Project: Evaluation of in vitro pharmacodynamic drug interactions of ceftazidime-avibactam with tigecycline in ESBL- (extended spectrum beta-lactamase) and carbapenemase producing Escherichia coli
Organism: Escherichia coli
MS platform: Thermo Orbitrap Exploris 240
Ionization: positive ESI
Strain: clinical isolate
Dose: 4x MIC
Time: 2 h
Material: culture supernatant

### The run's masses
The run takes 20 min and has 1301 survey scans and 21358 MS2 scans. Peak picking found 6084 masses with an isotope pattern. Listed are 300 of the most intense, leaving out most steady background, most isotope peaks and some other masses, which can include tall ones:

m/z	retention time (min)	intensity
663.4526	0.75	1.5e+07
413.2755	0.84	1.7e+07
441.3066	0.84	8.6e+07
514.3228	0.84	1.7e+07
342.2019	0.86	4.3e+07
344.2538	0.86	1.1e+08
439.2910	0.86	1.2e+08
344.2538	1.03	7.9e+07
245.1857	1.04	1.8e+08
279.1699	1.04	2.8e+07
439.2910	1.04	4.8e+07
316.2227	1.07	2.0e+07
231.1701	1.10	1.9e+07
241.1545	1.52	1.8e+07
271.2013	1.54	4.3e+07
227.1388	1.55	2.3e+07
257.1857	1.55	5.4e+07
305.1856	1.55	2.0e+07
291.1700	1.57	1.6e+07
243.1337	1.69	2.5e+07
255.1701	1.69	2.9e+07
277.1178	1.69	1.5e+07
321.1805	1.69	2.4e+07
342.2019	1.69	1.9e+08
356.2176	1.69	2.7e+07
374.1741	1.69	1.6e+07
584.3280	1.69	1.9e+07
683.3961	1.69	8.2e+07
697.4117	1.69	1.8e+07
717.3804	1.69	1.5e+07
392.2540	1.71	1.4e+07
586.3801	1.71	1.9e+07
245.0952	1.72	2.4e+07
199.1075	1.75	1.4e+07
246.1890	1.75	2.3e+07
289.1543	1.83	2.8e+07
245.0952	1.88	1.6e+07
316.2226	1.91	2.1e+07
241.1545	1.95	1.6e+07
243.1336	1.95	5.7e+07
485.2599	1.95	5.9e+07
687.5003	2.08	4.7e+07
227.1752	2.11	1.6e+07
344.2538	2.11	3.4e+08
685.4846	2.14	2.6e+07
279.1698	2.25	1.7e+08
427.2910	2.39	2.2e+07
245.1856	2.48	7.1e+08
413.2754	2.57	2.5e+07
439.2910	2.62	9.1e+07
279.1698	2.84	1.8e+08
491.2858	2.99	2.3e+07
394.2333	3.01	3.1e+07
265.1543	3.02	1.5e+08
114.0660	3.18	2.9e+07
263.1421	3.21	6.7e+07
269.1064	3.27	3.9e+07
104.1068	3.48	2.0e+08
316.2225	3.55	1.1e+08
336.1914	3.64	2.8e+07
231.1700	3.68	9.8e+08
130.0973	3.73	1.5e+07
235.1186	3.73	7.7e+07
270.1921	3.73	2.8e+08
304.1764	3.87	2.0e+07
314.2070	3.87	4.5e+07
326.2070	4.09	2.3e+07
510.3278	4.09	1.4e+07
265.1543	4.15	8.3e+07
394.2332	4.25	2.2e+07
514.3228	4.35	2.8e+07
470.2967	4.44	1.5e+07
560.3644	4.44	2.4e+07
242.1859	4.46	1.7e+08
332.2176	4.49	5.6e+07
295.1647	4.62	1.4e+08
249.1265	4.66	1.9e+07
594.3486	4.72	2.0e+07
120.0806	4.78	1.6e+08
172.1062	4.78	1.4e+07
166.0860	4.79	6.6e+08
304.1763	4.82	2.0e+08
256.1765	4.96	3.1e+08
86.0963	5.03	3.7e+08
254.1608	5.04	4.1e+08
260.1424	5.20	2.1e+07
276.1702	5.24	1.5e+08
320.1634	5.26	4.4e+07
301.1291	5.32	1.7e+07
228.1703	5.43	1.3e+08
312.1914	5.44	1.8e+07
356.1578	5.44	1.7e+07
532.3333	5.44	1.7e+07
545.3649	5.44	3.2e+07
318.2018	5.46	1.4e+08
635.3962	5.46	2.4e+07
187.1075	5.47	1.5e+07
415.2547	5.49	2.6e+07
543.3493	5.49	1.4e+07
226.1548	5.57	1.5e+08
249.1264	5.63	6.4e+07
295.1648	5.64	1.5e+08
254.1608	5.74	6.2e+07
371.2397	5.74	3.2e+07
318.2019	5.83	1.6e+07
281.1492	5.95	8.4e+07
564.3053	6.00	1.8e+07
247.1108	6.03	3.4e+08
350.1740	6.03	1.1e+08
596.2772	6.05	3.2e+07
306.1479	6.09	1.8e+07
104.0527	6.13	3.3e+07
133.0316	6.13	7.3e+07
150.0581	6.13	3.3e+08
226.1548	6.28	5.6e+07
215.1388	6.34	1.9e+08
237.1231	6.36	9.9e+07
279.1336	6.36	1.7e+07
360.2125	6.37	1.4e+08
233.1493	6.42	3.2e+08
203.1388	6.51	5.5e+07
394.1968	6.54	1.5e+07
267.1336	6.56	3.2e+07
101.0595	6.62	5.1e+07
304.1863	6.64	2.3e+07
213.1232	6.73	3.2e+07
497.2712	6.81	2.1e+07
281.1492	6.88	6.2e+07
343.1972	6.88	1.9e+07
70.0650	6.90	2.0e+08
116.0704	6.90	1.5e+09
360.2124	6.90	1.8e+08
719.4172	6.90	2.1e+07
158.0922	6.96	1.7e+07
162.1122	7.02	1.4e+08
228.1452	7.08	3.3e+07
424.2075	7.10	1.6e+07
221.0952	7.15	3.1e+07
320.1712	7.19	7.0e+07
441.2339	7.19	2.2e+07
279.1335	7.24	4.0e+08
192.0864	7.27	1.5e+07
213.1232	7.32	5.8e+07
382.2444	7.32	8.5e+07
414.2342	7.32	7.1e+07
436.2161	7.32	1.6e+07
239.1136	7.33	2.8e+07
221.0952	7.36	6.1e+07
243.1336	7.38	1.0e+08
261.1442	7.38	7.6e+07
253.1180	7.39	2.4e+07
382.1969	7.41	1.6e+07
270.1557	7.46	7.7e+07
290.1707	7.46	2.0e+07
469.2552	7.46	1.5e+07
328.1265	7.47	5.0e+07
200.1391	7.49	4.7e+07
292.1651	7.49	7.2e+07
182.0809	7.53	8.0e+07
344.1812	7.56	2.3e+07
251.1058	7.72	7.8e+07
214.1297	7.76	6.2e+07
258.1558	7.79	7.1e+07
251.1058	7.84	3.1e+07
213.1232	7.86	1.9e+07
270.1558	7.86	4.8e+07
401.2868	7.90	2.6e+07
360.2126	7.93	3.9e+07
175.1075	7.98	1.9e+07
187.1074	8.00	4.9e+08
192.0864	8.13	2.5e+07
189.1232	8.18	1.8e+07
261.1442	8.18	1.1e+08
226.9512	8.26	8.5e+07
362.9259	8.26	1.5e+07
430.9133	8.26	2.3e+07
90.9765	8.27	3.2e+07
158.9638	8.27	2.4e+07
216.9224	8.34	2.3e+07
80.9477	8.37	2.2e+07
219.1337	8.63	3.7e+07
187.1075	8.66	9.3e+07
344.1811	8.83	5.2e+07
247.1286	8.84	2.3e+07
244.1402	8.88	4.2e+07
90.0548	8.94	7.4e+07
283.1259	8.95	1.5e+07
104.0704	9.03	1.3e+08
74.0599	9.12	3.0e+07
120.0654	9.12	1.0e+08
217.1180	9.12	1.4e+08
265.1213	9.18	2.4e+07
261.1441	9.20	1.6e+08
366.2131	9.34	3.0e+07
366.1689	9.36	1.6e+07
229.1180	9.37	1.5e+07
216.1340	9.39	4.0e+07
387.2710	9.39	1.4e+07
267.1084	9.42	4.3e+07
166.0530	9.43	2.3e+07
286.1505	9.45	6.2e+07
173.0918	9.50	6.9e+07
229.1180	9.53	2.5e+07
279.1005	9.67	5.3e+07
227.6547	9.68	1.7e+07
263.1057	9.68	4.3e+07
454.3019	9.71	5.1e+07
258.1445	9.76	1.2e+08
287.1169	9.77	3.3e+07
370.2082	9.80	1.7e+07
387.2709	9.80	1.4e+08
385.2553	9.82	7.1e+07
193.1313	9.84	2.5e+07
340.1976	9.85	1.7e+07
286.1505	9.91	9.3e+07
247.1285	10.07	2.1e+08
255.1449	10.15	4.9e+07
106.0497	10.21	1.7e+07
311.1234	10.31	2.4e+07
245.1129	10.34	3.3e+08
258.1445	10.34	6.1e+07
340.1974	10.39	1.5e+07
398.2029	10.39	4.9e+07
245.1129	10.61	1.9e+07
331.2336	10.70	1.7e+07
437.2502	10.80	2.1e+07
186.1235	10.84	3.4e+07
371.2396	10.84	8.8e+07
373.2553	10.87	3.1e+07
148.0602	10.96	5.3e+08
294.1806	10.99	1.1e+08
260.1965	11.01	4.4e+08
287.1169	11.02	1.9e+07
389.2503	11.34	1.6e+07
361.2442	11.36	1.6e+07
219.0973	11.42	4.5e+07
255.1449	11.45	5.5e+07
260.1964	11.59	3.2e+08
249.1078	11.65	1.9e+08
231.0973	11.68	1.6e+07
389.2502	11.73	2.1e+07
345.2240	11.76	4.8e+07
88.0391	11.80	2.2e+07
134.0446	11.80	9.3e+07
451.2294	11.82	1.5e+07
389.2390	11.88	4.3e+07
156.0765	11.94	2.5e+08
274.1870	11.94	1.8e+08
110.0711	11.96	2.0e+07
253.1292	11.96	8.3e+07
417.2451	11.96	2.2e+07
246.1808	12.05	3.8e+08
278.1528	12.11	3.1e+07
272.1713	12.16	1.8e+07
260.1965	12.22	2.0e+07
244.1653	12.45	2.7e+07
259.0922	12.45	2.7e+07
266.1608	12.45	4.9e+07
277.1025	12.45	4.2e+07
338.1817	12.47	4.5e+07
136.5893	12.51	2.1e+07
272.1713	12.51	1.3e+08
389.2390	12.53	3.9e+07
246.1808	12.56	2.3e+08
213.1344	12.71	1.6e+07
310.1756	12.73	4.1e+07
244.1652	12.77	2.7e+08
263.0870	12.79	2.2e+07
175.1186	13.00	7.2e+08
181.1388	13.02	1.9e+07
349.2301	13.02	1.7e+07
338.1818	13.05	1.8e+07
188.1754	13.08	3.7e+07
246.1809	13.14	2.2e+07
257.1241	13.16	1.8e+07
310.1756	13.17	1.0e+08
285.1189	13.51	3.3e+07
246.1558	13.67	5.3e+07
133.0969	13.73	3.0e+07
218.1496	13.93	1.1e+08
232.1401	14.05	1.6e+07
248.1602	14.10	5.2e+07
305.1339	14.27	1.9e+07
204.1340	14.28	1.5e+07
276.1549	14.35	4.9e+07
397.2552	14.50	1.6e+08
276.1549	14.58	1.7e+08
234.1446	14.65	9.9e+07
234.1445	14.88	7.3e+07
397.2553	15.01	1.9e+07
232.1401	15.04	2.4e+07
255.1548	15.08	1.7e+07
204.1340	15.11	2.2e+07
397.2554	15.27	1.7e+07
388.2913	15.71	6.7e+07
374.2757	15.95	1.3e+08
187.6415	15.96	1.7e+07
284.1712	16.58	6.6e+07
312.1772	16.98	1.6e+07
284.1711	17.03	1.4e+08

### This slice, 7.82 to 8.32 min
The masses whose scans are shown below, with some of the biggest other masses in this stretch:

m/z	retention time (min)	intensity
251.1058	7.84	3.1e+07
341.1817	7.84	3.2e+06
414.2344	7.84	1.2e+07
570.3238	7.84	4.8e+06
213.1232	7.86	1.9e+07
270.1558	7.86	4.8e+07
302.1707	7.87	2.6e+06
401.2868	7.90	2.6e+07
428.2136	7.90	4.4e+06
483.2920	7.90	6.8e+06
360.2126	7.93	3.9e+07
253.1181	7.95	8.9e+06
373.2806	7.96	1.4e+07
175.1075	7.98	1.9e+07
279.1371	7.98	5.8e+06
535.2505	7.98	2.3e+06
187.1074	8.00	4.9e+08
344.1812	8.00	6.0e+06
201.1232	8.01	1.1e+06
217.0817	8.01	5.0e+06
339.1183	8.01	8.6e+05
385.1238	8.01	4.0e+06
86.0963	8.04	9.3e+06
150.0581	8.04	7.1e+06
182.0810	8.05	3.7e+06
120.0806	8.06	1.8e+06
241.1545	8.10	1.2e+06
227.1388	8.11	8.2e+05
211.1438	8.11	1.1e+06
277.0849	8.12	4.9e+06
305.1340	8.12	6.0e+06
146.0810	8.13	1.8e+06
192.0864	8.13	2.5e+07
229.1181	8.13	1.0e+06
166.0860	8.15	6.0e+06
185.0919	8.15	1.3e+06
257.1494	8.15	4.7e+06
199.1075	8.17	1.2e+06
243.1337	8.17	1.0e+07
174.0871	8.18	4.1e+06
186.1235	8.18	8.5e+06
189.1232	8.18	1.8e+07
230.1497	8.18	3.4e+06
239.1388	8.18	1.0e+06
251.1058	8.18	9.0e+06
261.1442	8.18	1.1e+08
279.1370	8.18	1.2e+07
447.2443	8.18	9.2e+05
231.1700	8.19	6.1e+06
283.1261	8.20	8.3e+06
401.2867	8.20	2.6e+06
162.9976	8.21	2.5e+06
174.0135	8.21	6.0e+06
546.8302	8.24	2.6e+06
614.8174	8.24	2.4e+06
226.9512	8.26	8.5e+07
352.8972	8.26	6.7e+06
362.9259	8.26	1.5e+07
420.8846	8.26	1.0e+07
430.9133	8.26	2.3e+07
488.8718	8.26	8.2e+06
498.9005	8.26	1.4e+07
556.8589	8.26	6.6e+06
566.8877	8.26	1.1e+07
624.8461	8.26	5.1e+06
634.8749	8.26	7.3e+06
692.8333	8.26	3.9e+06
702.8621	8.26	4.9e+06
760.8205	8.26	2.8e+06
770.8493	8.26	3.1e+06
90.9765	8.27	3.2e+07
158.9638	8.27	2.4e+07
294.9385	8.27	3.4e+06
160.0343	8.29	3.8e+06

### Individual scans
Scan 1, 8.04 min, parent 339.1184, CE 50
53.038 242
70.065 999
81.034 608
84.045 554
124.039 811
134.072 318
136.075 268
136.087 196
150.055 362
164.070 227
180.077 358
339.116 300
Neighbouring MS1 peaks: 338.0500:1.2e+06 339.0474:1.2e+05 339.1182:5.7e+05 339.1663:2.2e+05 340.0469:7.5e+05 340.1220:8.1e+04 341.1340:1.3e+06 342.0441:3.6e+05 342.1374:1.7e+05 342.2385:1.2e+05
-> Fragments with one fitting formula: 136.075 C8H10NO+, 124.039 C6H6NO2+, 84.045 C4H6NO+, 81.034 C5H5O+, 70.065 C4H8N+, 53.038 C4H5+.

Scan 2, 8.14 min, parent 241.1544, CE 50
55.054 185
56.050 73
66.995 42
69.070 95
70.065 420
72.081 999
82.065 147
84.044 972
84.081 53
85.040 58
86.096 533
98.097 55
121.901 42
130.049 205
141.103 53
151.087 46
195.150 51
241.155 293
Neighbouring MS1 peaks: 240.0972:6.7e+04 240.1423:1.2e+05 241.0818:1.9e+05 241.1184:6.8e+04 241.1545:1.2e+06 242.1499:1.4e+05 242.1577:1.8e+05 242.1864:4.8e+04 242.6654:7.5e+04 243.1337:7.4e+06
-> The ion is C12H21N2O3+. Confidence 0.94. Class: Carboxylic acids and derivatives.
Peaks: 55.054: C4H7+; 56.050: C3H6N+; 69.070: C5H9+; 70.065: C4H8N+; 72.081: C4H10N+; 82.065: C5H8N+; 84.044: C4H6NO+; 84.081: C5H10N+; 85.040: C3H5N2O+; 86.096: C5H12N+; 98.097: C6H12N+; 130.049: C5H8NO3+; 141.103: C7H13N2O+; 151.087: C8H11N2O+ (loss of C4H10O2); 195.150: C11H19N2O+ (loss of CH2O2); 241.155: precursor

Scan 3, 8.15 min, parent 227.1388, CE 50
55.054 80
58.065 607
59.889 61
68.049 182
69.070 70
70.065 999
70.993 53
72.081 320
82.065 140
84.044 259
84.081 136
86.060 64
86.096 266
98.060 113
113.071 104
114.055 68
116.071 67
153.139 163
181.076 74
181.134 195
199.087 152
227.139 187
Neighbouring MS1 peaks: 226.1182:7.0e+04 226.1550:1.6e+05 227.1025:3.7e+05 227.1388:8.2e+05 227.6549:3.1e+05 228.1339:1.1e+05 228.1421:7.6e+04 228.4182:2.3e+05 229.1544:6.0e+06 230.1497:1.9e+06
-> Likely formula C11H18N2O3 ([M+H]+, ion C11H19N2O3+). Confidence 0.93. Class: Carboxylic acids and derivatives.
Chance of each structure for C11H18N2O3 [M+H]+: cyclo(L-Leu-L-4-Hyp), CC(C)CC1NC(=O)C2CC(O)CN2C1=O, p=12%; CC(C)CC1NC(=O)C2C(O)CCN2C1=O, p=10%; CCC(C)C1NC(=O)C2C(O)CCN2C1=O, p=7%; CCC(C)C1NC(=O)C2CCC(O)N2C1=O, p=4%; Staphyloamide A, CCC(C)C1NC(=O)C2(O)CCCN2C1=O, p=4%; none of these, p=63%
Peaks: 55.054: C4H7+; 58.065: C3H8N+; 68.049: C4H6N+; 69.070: C5H9+; 70.065: C4H8N+; 72.081: C4H10N+; 82.065: C5H8N+; 84.044: C4H6NO+; 84.081: C5H10N+; 86.060: C4H8NO+; 86.096: C5H12N+; 98.060: C5H8NO+; 113.071: C5H9N2O+; 114.055: C5H8NO2+; 116.071: C5H10NO2+; 153.139: C9H17N2+ (loss of C2H2O3); 181.134: C10H17N2O+ (loss of CH2O2); 227.139: precursor

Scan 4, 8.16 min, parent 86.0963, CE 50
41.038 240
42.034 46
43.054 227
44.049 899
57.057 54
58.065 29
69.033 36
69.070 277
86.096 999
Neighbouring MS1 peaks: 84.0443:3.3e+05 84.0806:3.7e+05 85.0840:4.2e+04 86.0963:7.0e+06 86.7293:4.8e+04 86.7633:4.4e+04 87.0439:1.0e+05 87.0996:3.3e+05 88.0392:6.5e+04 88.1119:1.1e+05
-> The ion is C5H12N+. May be an in-source fragment. Confidence 1.00.
Peaks: 41.038: C3H5+ (loss of C2H7N); 42.034: C2H4N+ (loss of C3H8); 43.054: C3H7+ (loss of C2H5N); 44.049: C2H6N+ (loss of C3H6); 69.070: C5H9+ (loss of NH3); 86.096: precursor

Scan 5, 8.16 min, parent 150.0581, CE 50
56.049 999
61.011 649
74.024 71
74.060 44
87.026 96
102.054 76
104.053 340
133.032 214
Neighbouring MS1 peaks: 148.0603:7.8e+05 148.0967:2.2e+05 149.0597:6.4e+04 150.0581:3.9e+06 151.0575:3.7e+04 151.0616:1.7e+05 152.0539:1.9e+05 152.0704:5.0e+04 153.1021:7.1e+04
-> [M+H]+ of Methionine (C5H11NO2S); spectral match. CSCCC(N)C(=O)O. Compound class: Organic acids and derivatives > Carboxylic acids and derivatives.
Peaks: 56.049: C3H6N+ (loss of C2H6O2S); 61.011: C2H5S+ (loss of C3H7NO2); 74.024: C2H4NO2+ (loss of C3H8S); 74.060: C3H8NO+ (loss of C2H4OS); 87.026: C4H7S+ (loss of CH5NO2); 102.054: C4H8NO2+ (loss of CH4S); 104.053: C4H10NS+ (loss of CH2O2); 133.032: C5H9O2S+ (loss of NH3)

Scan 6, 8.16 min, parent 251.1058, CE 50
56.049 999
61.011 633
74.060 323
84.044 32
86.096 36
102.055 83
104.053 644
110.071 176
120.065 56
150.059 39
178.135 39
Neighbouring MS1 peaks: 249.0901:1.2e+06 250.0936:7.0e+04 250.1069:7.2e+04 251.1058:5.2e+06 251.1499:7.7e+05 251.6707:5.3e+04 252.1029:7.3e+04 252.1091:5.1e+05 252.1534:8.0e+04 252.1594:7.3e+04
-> The ion is C9H19N2O4S+. Confidence 1.00. Class: Carboxylic acids and derivatives.
Peaks: 56.049: C3H6N+; 61.011: C2H5S+; 74.060: C3H8NO+; 102.055: C4H8NO2+; 104.053: C4H10NS+; 120.065: C4H10NO3+

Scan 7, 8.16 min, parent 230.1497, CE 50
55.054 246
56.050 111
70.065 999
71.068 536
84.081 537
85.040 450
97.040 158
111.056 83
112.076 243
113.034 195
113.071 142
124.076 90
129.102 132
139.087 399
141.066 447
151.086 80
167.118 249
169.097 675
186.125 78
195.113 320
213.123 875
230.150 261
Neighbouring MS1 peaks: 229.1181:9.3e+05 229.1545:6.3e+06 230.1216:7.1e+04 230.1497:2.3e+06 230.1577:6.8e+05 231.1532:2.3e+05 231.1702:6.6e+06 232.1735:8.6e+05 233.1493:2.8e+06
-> Likely formula C10H19N3O3 ([M+H]+, ion C10H20N3O3+). Confidence 0.83.
Chance of each structure for C10H19N3O3 [M+H]+: CC(O)C1NC(=O)C(CCCCN)NC1=O (in silico), p=13%; none of these, p=87%
Peaks: 55.054: C4H7+; 56.050: C3H6N+; 70.065: C4H8N+; 84.081: C5H10N+; 85.040: C3H5N2O+; 97.040: C4H5N2O+; 111.056: C5H7N2O+; 112.076: C6H10NO+; 113.034: C4H5N2O2+; 113.071: C5H9N2O+; 124.076: C7H10NO+; 129.102: C6H13N2O+; 139.087: C7H11N2O+ (loss of C3H9NO2); 141.066: C6H9N2O2+ (loss of C4H11NO); 151.086: C8H11N2O+; 167.118: C9H15N2O+ (loss of CH5NO2); 169.097: C8H13N2O2+ (loss of C2H7NO); 195.113: C10H15N2O2+ (loss of H2O + NH3); 213.123: C10H17N2O3+ (loss of NH3); 230.150: precursor

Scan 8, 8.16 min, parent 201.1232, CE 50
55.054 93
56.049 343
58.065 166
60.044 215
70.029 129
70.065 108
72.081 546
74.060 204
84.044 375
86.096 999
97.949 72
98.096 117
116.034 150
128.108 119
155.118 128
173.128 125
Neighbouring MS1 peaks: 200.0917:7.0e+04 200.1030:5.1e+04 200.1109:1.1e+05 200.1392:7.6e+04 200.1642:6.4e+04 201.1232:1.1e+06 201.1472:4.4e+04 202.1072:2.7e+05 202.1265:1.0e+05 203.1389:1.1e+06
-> The ion is C9H17N2O3+. Confidence 1.00.
Peaks: 55.054: C4H7+; 56.049: C3H6N+; 58.065: C3H8N+; 60.044: C2H6NO+; 70.029: C3H4NO+; 70.065: C4H8N+; 72.081: C4H10N+; 74.060: C3H8NO+; 84.044: C4H6NO+; 86.096: C5H12N+; 98.096: C6H12N+; 116.034: C4H6NO3+ (loss of C5H11N); 128.108: C7H14NO+ (loss of C2H3NO2); 155.118: C8H15N2O+ (loss of CH2O2); 173.128: C8H17N2O2+ (loss of CO)

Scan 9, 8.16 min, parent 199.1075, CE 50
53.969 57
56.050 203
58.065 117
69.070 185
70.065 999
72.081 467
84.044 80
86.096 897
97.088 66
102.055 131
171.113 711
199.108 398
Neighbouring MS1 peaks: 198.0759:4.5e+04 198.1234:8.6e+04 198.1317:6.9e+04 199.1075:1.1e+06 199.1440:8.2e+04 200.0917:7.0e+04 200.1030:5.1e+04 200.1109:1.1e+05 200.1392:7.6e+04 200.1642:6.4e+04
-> The ion is C9H15N2O3+. Confidence 1.00. Class: Carboxylic acids and derivatives.
Peaks: 56.050: C3H6N+; 58.065: C3H8N+; 69.070: C5H9+; 70.065: C4H8N+; 72.081: C4H10N+; 84.044: C4H6NO+; 86.096: C5H12N+; 102.055: C4H8NO2+ (loss of C5H7NO); 171.113: C8H15N2O2+ (loss of CO); 199.108: precursor

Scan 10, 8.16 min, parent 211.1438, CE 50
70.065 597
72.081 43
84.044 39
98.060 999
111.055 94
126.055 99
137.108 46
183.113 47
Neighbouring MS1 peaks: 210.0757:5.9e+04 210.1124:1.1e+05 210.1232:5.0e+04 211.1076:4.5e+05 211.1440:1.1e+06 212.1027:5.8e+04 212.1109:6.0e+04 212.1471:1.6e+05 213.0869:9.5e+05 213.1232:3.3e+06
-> The ion is C11H19N2O2+. Confidence 1.00. Class: Carboxylic acids and derivatives.
Peaks: 70.065: C4H8N+; 72.081: C4H10N+; 98.060: C5H8NO+; 111.055: C5H7N2O+; 126.055: C6H8NO2+ (loss of C5H11N); 137.108: C8H13N2+ (loss of C3H6O2); 183.113: C9H15N2O2+ (loss of C2H4)

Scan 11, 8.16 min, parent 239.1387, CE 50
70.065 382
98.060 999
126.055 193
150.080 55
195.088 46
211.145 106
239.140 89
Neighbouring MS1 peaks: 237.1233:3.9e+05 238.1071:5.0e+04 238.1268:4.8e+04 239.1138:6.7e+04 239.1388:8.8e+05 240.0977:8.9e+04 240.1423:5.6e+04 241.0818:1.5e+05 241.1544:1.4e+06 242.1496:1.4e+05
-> The ion is C12H19N2O3+. Confidence 0.99.
Chance of each structure for C12H18N2O3 [M+H]+: O=C1CCCN1CC(=O)N1CC(O)(C2CC2)C1, p=14%; none of these, p=86%
Peaks: 70.065: C4H8N+; 98.060: C5H8NO+; 126.055: C6H8NO2+; 239.140: precursor

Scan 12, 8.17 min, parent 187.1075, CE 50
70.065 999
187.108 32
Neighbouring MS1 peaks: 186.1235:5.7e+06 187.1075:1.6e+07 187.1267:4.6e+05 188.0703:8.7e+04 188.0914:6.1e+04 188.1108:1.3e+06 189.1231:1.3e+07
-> Likely formula C8H14N2O3 ([M+H]+, ion C8H15N2O3+). Confidence 0.99. Class: Carboxylic acids and derivatives.
Chance of each structure for C8H14N2O3 [M+H]+: Alanyl-proline, CC(N)C(=O)N1CCCC1C(=O)O, p=37%; none of these, p=63%
Peaks: 70.065: C4H8N+; 187.108: precursor

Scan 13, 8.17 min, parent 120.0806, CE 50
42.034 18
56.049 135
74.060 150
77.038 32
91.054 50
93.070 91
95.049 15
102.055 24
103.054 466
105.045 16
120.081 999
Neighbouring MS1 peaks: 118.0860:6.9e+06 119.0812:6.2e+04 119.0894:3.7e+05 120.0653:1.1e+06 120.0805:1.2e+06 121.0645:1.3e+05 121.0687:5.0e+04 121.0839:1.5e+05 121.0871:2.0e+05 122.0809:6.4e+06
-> The ion is C8H10N+. May be an in-source fragment. Confidence 1.00.
Peaks: 56.049: C3H6N+ (loss of C5H4); 77.038: C6H5+ (loss of C2H5N); 91.054: C7H7+ (loss of CH3N); 93.070: C7H9+ (loss of HCN); 103.054: C8H7+ (loss of NH3); 120.081: precursor

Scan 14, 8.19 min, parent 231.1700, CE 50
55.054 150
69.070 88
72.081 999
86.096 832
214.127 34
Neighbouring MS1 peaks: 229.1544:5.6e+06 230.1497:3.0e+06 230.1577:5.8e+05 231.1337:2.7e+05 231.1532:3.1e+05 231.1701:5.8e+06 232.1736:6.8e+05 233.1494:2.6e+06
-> Likely formula C11H22N2O3 ([M+H]+, ion C11H23N2O3+). Confidence 0.97. Class: Carboxylic acids and derivatives.
Peaks: 55.054: C4H7+; 69.070: C5H9+; 72.081: C4H10N+; 86.096: C5H12N+

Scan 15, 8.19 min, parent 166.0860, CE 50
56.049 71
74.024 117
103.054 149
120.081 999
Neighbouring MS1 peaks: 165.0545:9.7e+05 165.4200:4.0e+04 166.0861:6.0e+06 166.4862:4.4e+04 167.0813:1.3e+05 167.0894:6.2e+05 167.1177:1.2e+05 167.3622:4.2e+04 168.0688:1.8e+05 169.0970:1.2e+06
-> Level 2: Phenylalanine | C9H11NO2 | [M+H]+ | NC(Cc1ccccc1)C(=O)O. Compound class: Carboxylic acids and derivatives.
Peaks: 103.054: C8H7+ (loss of CH5NO2); 120.081: C8H10N+ (loss of CH2O2)

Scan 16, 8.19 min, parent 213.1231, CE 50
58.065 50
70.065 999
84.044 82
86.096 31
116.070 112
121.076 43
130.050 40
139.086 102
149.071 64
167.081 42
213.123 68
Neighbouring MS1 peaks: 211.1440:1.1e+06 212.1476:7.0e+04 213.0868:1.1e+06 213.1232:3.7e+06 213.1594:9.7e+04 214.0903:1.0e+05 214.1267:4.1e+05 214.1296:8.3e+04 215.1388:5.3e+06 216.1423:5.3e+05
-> The ion is C10H17N2O3+. Confidence 1.00. Class: Carboxylic acids and derivatives.
Peaks: 58.065: C3H8N+; 70.065: C4H8N+; 84.044: C4H6NO+; 116.070: C5H10NO2+ (loss of C5H7NO); 121.076: C7H9N2+ (loss of C3H8O3); 139.086: C7H11N2O+ (loss of C3H6O2); 149.071: C8H9N2O+; 167.081: C8H11N2O2+ (loss of C2H6O); 213.123: precursor

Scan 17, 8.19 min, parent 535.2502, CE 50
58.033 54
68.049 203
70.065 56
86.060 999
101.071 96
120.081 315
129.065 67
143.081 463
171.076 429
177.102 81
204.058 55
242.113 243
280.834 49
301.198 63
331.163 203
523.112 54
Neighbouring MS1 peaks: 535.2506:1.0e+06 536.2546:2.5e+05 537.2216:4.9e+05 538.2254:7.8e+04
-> Likely formula C24H34N6O8 ([M+H]+, ion C24H35N6O8+). Confidence 0.95. Class: Carboxylic acids and derivatives.
Chance of each structure for C24H34N6O8 [M+H]+: CC(NC(=O)C(C)NC(=O)CNC(=O)C1CC(O)CN1C(=O)C(Cc1ccccc1)NC(=O)CN)C(=O)O (in silico), p=19%; none of these, p=81%
Peaks: 68.049: C4H6N+; 70.065: C4H8N+; 86.060: C4H8NO+; 101.071: C4H9N2O+; 120.081: C8H10N+; 129.065: C5H9N2O2+; 143.081: C6H11N2O2+; 171.076: C7H11N2O3+; 177.102: C10H13N2O+; 242.113: C10H16N3O4+; 301.198: C12H25N6O3+

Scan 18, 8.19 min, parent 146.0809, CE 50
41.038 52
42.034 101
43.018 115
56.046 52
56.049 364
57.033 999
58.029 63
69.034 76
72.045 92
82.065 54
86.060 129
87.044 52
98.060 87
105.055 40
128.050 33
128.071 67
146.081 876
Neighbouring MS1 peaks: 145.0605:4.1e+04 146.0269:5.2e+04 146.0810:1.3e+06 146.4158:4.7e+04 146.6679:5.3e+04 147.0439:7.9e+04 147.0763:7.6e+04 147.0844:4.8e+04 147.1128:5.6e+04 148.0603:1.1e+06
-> The ion is C6H12NO3+. Confidence 1.00.
Peaks: 41.038: C3H5+; 42.034: C2H4N+; 43.018: C2H3O+; 56.049: C3H6N+ (loss of C3H6O3); 57.033: C3H5O+ (loss of C3H7NO2); 58.029: C2H4NO+ (loss of C4H8O2); 69.034: C4H5O+ (loss of C2H7NO2); 72.045: C3H6NO+ (loss of C3H6O2); 82.065: C5H8N+ (loss of CH2O2 + H2O); 86.060: C4H8NO+ (loss of C2H4O2); 87.044: C4H7O2+ (loss of C2H5NO); 98.060: C5H8NO+ (loss of CH4O2); 128.071: C6H10NO2+ (loss of H2O); 146.081: precursor

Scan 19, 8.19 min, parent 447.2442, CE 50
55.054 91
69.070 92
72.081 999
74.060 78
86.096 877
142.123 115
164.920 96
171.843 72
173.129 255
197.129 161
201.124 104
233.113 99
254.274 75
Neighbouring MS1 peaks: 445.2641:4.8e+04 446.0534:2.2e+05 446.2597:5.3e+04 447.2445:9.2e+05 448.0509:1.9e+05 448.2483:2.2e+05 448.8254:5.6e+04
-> Likely formula C19H34N4O8 ([M+H]+, ion C19H35N4O8+). Confidence 0.99. Class: Polypeptides.
Chance of each structure for C19H34N4O8 [M+H]+: CCC(C)C(N)C(=O)NC(C(=O)NC(C(=O)NC(CC(=O)O)C(=O)O)C(C)C)C(C)O (in silico), p=14%; none of these, p=86%
Peaks: 55.054: C4H7+; 69.070: C5H9+; 72.081: C4H10N+; 74.060: C3H8NO+; 86.096: C5H12N+; 142.123: C8H16NO+; 173.129: C8H17N2O2+; 197.129: C10H17N2O2+; 233.113: C9H17N2O5+

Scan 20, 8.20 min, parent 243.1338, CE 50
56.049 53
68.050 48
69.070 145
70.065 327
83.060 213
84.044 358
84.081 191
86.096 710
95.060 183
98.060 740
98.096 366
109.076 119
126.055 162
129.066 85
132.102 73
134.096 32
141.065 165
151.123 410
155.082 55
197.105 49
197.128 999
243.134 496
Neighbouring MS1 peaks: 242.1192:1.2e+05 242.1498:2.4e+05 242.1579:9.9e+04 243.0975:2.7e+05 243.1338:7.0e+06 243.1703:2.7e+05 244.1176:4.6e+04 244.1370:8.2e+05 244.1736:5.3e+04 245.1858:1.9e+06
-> The ion is C11H19N2O4+. Confidence 1.00. Class: Carboxylic acids and derivatives. May be an in-source fragment.
Peaks: 56.049: C3H6N+; 68.050: C4H6N+; 69.070: C5H9+; 70.065: C4H8N+; 83.060: C4H7N2+; 84.044: C4H6NO+; 84.081: C5H10N+; 86.096: C5H12N+; 95.060: C5H7N2+; 98.060: C5H8NO+; 98.096: C6H12N+; 109.076: C6H9N2+; 126.055: C6H8NO2+; 129.066: C5H9N2O2+; 132.102: C6H14NO2+; 141.065: C6H9N2O2+; 151.123: C9H15N2+ (loss of C2H4O4); 155.082: C7H11N2O2+ (loss of C4H8O2); 197.128: C10H17N2O2+ (loss of CH2O2); 243.134: precursor

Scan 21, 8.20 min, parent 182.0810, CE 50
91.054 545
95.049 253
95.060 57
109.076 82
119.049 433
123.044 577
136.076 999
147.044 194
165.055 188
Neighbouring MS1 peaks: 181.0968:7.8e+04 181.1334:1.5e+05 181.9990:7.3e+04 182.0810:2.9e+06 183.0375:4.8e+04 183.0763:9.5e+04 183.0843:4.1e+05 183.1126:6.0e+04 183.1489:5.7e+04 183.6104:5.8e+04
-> [M+H]+ of Tyrosine (C9H11NO3); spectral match. NC(Cc1ccc(O)cc1)C(=O)O No standard was run, so an isomer is possible. (Organic acids and derivatives > Carboxylic acids and derivatives).
Peaks: 91.054: C7H7+ (loss of C2H5NO3); 95.049: C6H7O+ (loss of C3H5NO2); 119.049: C8H7O+ (loss of CH5NO2); 123.044: C7H7O2+ (loss of C2H5NO); 136.076: C8H10NO+ (loss of CH2O2); 147.044: C9H7O2+ (loss of H2O + NH3); 165.055: C9H9O3+ (loss of NH3)

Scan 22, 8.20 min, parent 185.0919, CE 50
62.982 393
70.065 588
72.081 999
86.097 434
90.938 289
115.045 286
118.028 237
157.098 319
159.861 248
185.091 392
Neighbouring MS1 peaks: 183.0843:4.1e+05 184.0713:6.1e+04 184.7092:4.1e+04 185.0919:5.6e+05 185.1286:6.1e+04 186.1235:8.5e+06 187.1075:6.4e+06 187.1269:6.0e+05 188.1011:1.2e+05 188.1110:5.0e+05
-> The ion is C8H13N2O3+. Confidence 1.00.
Chance of each structure for C8H12N2O3 [M+H]+: barbital, CCC1(CC)C(=O)NC(=O)NC1=O, p=15%; O=C1NC(CO)C(=O)N2CCCC12, p=7%; none of these, p=78%
Peaks: 70.065: C4H8N+; 72.081: C4H10N+; 86.097: C5H12N+ (loss of C3HNO3); 118.028: C7H4NO+; 157.098: C7H13N2O2+ (loss of CO); 185.091: precursor

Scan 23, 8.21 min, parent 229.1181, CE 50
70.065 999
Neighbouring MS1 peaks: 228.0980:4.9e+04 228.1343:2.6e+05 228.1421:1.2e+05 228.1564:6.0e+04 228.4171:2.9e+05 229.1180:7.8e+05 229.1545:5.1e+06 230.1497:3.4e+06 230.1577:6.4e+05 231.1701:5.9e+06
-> Likely formula C10H16N2O4 ([M+H]+, ion C10H17N2O4+). Confidence 0.94. Class: Carboxylic acids and derivatives.
Peaks: 70.065: C4H8N+

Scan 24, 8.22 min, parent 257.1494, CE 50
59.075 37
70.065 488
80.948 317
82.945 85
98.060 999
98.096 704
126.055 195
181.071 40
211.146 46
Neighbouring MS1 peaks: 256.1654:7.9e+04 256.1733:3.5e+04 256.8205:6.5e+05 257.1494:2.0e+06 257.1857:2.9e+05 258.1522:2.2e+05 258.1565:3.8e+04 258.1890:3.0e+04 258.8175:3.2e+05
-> The ion is C12H21N2O4+. Confidence 0.90.
Chance of each structure for C12H20N2O4 [M+H]+: CCC(C)C(NC(=O)C1CCCN1C=O)C(=O)O (in silico), p=6%; CC(C)CC(NC(=O)C1CCCN1C=O)C(=O)O (in silico), p=4%; none of these, p=90%
Peaks: 70.065: C4H8N+; 98.060: C5H8NO+; 98.096: C6H12N+; 126.055: C6H8NO2+

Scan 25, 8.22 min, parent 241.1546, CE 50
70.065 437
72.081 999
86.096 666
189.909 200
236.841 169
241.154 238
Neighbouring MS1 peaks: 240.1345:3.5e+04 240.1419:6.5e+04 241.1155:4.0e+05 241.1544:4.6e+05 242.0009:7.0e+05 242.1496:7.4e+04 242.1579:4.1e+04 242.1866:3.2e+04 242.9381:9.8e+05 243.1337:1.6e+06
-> The ion is C12H21N2O3+. Confidence 0.99.
Peaks: 70.065: C4H8N+; 72.081: C4H10N+; 86.096: C5H12N+; 241.154: precursor

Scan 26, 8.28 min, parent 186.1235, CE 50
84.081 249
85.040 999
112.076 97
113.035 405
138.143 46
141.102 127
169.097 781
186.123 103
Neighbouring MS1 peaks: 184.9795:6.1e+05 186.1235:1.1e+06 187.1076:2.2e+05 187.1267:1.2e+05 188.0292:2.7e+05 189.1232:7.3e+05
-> The ion is C8H16N3O2+. Confidence 0.99.
Chance of each structure for C8H15N3O2 [M+H]+: NCCCCC1NC(=O)CNC1=O, p=34%; none of these, p=66%
Peaks: 84.081: C5H10N+; 85.040: C3H5N2O+; 112.076: C6H10NO+ (loss of C2H6N2O); 113.035: C4H5N2O2+ (loss of C4H11N); 141.102: C7H13N2O+ (loss of CH3NO); 169.097: C8H13N2O2+ (loss of NH3); 186.123: precursor

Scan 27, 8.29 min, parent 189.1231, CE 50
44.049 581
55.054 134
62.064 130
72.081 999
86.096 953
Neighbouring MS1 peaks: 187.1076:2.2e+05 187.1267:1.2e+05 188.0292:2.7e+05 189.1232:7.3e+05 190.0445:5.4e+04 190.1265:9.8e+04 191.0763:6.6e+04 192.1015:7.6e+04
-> Likely formula C8H16N2O3 ([M+H]+, ion C8H17N2O3+). Confidence 0.92. Class: Carboxylic acids and derivatives.
Peaks: 44.049: C2H6N+; 55.054: C4H7+; 72.081: C4H10N+; 86.096: C5H12N+

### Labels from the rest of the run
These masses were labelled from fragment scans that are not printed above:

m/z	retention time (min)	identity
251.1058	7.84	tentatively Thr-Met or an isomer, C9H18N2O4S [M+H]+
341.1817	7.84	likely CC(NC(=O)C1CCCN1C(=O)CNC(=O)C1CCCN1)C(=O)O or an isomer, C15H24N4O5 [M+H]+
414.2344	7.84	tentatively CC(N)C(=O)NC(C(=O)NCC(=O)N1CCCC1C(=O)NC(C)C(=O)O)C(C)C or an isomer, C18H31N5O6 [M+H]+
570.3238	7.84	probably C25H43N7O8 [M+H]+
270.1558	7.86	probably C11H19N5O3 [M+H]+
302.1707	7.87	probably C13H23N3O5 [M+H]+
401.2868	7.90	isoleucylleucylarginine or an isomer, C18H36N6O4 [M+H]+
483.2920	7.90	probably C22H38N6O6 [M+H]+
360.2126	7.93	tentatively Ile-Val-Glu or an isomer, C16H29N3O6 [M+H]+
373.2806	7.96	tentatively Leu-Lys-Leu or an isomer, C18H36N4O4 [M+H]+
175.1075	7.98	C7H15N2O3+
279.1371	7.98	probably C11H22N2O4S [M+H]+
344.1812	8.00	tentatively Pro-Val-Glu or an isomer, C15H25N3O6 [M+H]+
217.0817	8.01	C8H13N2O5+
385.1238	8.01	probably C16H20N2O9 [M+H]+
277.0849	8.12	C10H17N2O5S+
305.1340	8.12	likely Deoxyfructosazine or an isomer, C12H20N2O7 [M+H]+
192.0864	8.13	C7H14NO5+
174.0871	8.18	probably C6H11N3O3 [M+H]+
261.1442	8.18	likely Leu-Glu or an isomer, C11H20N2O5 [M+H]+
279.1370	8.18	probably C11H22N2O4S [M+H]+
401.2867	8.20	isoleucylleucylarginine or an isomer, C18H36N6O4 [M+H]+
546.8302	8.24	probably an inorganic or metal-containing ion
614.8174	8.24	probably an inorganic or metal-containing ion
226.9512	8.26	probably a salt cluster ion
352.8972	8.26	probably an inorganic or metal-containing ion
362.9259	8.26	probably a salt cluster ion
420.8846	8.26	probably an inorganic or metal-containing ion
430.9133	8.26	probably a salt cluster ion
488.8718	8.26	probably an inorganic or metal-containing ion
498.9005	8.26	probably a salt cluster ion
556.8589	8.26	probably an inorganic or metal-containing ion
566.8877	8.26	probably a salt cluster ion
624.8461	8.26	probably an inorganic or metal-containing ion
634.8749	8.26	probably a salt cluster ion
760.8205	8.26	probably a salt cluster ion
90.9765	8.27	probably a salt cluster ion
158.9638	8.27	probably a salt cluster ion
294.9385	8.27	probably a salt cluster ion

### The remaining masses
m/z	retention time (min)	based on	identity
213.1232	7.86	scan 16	C10H17N2O3+
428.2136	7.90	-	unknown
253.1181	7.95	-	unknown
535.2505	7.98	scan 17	probably C24H34N6O8 [M+H]+
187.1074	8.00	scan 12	probably C8H14N2O3 [M+H]+
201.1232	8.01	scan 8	C9H17N2O3+
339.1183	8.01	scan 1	unknown
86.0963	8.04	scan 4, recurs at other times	C5H12N+ (perhaps background, or a peak's tail)
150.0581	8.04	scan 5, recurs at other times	putatively Methionine, C5H11NO2S [M+H]+ (perhaps background, or a peak's tail)
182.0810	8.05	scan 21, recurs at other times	putatively Tyrosine, C9H11NO3 [M+H]+ (perhaps background, or a peak's tail)
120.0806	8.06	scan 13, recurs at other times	C8H10N+ (perhaps background, or a peak's tail)
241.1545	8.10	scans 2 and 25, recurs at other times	C12H21N2O3+ (perhaps background, or a peak's tail)
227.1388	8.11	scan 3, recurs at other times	probably C11H18N2O3 [M+H]+ (perhaps background, or a peak's tail)
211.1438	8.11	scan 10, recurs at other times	C11H19N2O2+ (perhaps background, or a peak's tail)
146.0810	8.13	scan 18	C6H12NO3+
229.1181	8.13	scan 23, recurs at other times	probably C10H16N2O4 [M+H]+ (perhaps background, or a peak's tail)
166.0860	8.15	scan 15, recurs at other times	putatively Phenylalanine, C9H11NO2 [M+H]+ (perhaps background, or a peak's tail)
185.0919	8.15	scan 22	C8H13N2O3+
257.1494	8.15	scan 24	C12H21N2O4+
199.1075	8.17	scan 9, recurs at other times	C9H15N2O3+ (perhaps background, or a peak's tail)
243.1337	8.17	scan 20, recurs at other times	C11H19N2O4+ (perhaps background, or a peak's tail)
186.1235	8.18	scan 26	C8H16N3O2+
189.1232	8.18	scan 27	probably C8H16N2O3 [M+H]+
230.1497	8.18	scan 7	probably C10H19N3O3 [M+H]+
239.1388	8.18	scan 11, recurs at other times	C12H19N2O3+ (perhaps background, or a peak's tail)
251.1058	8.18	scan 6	C9H19N2O4S+
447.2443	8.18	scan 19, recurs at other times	probably C19H34N4O8 [M+H]+ (perhaps background, or a peak's tail)
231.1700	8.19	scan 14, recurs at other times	probably C11H22N2O3 [M+H]+ (perhaps background, or a peak's tail)
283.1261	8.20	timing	probably [M+Na]+ of the molecule that gives 261.1442 (likely Leu-Glu or an isomer)
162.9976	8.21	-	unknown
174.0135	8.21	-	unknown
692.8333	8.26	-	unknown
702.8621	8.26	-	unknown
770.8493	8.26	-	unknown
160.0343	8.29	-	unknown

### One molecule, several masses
- At 8.18 min, 2 masses probably come from one molecule, likely Leu-Glu or an isomer (C11H20N2O5): 261.1442 [M+H]+ and 283.1261 [M+Na]+.